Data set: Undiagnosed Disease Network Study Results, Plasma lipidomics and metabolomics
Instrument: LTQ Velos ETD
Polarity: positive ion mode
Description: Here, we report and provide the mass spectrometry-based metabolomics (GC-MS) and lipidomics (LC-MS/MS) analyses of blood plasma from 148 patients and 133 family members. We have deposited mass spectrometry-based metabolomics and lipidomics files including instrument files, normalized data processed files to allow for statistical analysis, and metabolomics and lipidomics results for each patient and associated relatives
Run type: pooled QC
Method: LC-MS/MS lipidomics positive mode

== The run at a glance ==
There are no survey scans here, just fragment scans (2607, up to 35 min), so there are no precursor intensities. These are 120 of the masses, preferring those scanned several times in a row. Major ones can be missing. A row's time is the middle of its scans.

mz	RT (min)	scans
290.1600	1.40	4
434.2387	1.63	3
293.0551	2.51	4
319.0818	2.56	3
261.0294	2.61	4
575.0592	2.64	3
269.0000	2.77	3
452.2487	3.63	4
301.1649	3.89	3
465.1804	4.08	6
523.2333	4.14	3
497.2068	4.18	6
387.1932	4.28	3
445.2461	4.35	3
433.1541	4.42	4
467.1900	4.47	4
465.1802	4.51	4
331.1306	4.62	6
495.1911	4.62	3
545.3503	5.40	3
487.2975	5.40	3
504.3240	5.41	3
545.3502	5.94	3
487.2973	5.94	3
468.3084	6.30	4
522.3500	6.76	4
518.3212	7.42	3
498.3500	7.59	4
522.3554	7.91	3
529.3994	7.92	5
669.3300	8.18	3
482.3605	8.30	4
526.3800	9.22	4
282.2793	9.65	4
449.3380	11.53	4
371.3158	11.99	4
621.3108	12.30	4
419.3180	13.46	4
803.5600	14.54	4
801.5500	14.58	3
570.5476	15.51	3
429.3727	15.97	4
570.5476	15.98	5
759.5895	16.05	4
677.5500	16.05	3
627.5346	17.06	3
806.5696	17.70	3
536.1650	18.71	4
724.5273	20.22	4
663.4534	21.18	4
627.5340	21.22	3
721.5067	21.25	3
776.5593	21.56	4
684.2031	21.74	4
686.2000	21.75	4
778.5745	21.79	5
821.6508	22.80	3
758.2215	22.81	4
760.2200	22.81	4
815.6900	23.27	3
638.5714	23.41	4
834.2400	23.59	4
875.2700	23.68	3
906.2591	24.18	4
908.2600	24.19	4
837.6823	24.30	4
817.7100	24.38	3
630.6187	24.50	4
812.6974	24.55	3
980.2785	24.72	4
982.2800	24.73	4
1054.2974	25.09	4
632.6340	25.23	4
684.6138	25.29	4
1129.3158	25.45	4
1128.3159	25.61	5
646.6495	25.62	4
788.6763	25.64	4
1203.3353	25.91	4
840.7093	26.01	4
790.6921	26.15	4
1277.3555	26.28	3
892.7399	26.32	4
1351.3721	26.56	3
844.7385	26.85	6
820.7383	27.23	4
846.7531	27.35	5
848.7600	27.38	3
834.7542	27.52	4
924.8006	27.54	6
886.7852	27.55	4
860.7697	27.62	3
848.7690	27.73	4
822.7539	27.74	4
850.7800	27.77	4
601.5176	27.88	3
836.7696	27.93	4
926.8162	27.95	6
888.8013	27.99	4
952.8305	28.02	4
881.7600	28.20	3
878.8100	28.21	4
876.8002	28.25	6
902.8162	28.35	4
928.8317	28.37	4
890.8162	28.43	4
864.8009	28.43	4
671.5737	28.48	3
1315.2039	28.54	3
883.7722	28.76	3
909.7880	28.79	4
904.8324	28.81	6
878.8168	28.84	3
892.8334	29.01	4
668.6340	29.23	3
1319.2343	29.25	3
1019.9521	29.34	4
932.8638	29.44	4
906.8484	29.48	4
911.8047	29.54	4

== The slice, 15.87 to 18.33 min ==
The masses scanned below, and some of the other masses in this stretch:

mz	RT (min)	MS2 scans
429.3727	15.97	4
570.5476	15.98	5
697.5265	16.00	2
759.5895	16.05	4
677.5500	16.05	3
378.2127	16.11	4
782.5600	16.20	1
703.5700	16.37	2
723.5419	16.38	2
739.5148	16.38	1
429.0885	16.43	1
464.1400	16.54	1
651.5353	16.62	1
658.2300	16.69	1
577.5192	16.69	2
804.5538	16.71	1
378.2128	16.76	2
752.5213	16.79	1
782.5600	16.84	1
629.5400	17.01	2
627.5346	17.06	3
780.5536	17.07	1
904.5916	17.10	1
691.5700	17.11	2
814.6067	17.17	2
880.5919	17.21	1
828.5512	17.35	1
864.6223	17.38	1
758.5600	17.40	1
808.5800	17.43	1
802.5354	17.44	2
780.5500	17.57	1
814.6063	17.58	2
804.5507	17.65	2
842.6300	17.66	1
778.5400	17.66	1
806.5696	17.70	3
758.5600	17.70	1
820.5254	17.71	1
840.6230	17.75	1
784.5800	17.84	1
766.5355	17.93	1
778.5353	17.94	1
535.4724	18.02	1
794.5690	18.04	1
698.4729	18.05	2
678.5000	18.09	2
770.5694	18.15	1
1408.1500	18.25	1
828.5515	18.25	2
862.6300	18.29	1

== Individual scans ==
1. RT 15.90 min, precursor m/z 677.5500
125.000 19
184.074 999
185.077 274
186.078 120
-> Ion formula probably C37H76N2O6P+. What was isolated is the M+2 isotope of that ion. Confidence 0.57.

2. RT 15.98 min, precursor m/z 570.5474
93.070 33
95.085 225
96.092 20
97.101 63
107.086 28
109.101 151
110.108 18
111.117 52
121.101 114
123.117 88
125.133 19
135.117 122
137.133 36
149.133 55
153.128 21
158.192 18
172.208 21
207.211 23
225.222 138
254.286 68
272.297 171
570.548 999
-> By mass alone: 153.128 C10H17O+, 149.133 C11H17+, 137.133 C10H17+, 135.117 C10H15+, 125.133 C9H17+, 123.117 C9H15+, 121.101 C9H13+, 111.117 C8H15+, 109.101 C8H13+, 107.086 C8H11+, 97.101 C7H13+, 95.085 C7H11+, 93.070 C7H9+.

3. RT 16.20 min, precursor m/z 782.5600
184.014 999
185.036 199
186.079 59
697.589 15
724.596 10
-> A weak lead: PC 36:5, C44H79NO8P, [M]+. What was isolated is the M+2 isotope of that ion. Confidence 0.63.

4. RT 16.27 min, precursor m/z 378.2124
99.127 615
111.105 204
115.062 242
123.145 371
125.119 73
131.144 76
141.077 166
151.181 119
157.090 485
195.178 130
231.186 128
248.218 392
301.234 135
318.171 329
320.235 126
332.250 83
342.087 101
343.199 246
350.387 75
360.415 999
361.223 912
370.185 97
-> Ion formula probably C17H32NO8+. This scan alone may not settle the call.

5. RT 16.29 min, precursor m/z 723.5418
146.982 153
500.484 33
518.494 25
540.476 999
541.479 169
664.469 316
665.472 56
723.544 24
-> A weak lead: SM 34:2;O2, C39H77N2O6P, [M+Na]+. Confidence 0.53.
Peaks:
723.544 C39H77N2NaO6P+ precursor
664.469 C36H68NNaO6P+ (loss of C3H9N)
146.982 C2H5NaO4P+

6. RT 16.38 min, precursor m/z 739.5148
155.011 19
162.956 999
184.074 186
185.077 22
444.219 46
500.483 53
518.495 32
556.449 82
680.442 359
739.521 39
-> Comes out with scan 5, and the two masses fit one molecule, C39H77N2O6P, as [M+Na]+ there and [M+K]+ here. Likely the lipid SM 34:2;O2 (C39H77N2O6P, [M+K]+). Confidence 0.79.
Peaks:
739.521 C39H77KN2O6P+ precursor
680.442 C36H68KNO6P+ (loss of C3H9N)
500.483 C34H62NO+
162.956 C2H5KO4P+

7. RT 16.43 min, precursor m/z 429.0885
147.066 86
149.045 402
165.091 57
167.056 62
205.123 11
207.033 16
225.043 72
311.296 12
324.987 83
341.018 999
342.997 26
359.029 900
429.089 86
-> Likely siloxane background ion. Confidence 0.95.

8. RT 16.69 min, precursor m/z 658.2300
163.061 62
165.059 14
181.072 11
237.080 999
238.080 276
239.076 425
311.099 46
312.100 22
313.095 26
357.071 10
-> Tentative formulas, best first: C37H40NO6S2+ 0.21.

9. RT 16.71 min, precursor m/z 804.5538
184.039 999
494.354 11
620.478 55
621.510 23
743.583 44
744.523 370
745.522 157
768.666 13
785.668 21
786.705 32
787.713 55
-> C46H79NO8P+; most likely C46H78NO8P as [M+H]+. No structure assigned. This scan alone may not settle the call. Confidence 0.83.
Peaks:
184.039 C11H6NO2+

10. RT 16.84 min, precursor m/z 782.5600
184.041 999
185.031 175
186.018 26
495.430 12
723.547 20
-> Ion formula probably C44H79NO8P+. What was isolated is the M+2 isotope of that ion.

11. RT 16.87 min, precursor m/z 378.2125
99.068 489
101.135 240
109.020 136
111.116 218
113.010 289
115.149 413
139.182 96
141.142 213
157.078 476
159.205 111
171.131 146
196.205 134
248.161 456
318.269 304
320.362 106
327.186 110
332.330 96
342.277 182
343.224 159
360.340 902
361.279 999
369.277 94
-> By mass alone: 115.149 C8H19+, 111.116 C8H15+.

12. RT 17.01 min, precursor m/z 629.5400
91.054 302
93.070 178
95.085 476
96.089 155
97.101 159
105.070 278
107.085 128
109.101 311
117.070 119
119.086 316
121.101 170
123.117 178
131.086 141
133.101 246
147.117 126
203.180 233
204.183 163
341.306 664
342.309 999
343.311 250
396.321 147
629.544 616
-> Ion formula probably C41H71O4+. What was isolated is the M+2 isotope of that ion. Confidence 0.73.

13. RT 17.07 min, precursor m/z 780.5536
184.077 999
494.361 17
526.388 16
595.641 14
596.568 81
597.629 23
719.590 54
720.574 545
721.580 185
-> Ion formula probably C44H79NO8P+. This scan alone may not settle the call.

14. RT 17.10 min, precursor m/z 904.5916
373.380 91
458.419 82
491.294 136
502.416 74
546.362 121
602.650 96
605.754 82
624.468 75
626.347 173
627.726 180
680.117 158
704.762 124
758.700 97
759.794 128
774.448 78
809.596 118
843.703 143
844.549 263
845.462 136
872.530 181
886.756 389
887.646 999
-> Ion formula probably C47H87NO13P+. Much of the strong signal is not assigned to this ion.

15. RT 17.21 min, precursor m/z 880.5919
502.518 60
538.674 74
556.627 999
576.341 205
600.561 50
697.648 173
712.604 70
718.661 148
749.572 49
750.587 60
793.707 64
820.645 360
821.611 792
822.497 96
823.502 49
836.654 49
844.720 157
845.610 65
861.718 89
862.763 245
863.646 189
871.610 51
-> Ion formula probably C45H87NO13P+.

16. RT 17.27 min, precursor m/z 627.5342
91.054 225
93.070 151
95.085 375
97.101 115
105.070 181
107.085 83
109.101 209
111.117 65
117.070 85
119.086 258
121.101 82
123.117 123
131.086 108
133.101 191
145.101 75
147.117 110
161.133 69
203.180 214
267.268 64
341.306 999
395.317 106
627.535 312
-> Ion formula probably C41H71O4+.
Peaks:
627.535 C41H71O4+ precursor
395.317 C24H43O4+
341.306 C21H41O3+
267.268 C18H35O+
203.180 C15H23+
161.133 C12H17+
147.117 C11H15+
145.101 C11H13+
133.101 C10H13+
131.086 C10H11+
123.117 C9H15+
121.101 C9H13+
119.086 C9H11+
117.070 C9H9+
111.117 C8H15+
109.101 C8H13+
107.085 C8H11+
105.070 C8H9+
97.101 C7H13+
95.085 C7H11+
93.070 C7H9+
91.054 C7H7+

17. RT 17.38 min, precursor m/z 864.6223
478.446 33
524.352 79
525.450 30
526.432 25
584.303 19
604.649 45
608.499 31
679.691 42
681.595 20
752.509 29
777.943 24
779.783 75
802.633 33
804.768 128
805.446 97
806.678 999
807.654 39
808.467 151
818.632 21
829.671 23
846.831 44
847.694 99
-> Ion formula probably C46H90NO11S+. This scan alone may not settle the call. Much of the strong signal is not assigned to this ion.

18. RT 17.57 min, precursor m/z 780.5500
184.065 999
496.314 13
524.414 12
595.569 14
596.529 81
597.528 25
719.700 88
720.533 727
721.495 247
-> Ion formula probably C44H79NO8P+. This scan alone may not settle the call. Confidence 0.73.
Peaks:
720.533 C42H75NO6P+ (loss of C2H4O2)

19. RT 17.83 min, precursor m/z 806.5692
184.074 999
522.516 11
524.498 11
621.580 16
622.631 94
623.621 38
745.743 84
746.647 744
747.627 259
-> phosphatidylcholine; PC 38:6; C46H80NO8P; [M+H]+.
Peaks:
622.631 C44H80N+
184.074 C5H15NO4P+

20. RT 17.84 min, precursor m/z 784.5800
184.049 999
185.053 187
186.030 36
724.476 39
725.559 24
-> Ion formula probably C44H83NO8P+. This scan alone may not settle the call.

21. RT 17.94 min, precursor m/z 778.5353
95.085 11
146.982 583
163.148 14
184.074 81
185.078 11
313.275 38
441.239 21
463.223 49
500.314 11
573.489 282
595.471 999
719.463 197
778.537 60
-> Ion formula probably C42H78NNaO8P+. Confidence 0.51. Class: Glycerophospholipids.
Peaks:
778.537 C42H78NNaO8P+ precursor
719.463 C39H69NaO8P+ (loss of C3H9N)
463.223 C23H37NaO6P+
146.982 C2H5NaO4P+

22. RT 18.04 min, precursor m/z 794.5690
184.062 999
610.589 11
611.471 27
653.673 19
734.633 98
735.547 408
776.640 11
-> Ion formula probably C45H81NO8P+. This scan alone may not settle the call.

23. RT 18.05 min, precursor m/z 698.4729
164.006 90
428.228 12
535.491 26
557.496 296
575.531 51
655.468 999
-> C36H70NNaO8P+; most likely C36H70NO8P as [M+Na]+. No structure assigned. Confidence 0.93. Class: Glycerophospholipids. This scan alone may not settle the call.
Peaks:
655.468 C35H69NaO7P+ (loss of HNCO)

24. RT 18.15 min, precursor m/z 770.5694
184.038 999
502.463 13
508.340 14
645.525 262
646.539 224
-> Ion formula probably C43H81NO8P+.

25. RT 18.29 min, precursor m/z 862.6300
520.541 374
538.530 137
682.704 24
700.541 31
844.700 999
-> Ion formula probably C46H88NO13+. This scan alone may not settle the call. Much of the strong signal is not assigned to this ion.

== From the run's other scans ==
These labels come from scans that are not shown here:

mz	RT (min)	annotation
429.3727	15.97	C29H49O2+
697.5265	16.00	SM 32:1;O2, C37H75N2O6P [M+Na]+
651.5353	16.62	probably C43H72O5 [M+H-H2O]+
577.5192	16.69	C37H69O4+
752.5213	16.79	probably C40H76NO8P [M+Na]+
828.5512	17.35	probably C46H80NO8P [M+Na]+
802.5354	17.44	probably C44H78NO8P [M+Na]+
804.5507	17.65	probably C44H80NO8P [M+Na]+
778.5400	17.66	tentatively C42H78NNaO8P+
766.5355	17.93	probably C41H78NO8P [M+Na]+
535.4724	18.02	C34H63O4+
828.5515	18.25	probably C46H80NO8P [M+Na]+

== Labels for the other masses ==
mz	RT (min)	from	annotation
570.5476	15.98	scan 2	unknown
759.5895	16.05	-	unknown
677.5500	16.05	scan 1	perhaps an isotope peak of C37H76N2O6P+
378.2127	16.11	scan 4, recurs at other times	tentatively C17H32NO8+ (perhaps background, or a peak's tail)
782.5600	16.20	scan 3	perhaps an isotope peak of C44H79NO8P+
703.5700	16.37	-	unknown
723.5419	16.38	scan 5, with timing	probably [M+Na]+ of the molecule that gives 739.5148 (likely SM 34:2;O2)
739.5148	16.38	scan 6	likely SM 34:2;O2, C39H77N2O6P [M+K]+
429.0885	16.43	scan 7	probably a siloxane background ion
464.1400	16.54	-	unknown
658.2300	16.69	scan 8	unknown
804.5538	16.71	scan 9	probably C46H78NO8P [M+H]+
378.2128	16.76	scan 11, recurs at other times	unknown (perhaps background, or a peak's tail)
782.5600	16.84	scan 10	perhaps an isotope peak of C44H79NO8P+
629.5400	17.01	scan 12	perhaps an isotope peak of C41H71O4+
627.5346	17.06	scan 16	tentatively C41H71O4+
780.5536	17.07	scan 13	tentatively C44H79NO8P+
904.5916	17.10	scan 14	tentatively C47H87NO13P+ (the spectrum may be mixed)
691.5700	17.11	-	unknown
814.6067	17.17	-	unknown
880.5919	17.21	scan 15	tentatively C45H87NO13P+
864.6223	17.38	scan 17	tentatively C46H90NO11S+ (the spectrum may be mixed)
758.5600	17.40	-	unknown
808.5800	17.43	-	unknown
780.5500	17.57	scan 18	tentatively C44H79NO8P+
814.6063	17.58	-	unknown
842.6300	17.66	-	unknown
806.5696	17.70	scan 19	PC 38:6, C46H80NO8P [M+H]+
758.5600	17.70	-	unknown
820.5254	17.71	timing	probably [M+K]+ of the molecule that gives 804.5507 (C44H80NO8P)
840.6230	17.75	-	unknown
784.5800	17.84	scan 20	tentatively C44H83NO8P+
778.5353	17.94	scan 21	tentatively C42H78NNaO8P+
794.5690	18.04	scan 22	tentatively C45H81NO8P+
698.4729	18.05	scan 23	probably C36H70NO8P [M+Na]+
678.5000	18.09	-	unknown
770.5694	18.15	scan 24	tentatively C43H81NO8P+
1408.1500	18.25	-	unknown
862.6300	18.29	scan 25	tentatively C46H88NO13+ (the spectrum may be mixed)

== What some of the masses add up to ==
- At 16.38 min, 2 masses probably come from one molecule, likely SM 34:2;O2 (C39H77N2O6P): 739.5148 [M+K]+ and 723.5419 [M+Na]+.
- At 17.65 min, 2 masses probably come from one molecule, C44H80NO8P: 804.5507 [M+Na]+ and 820.5254 [M+K]+.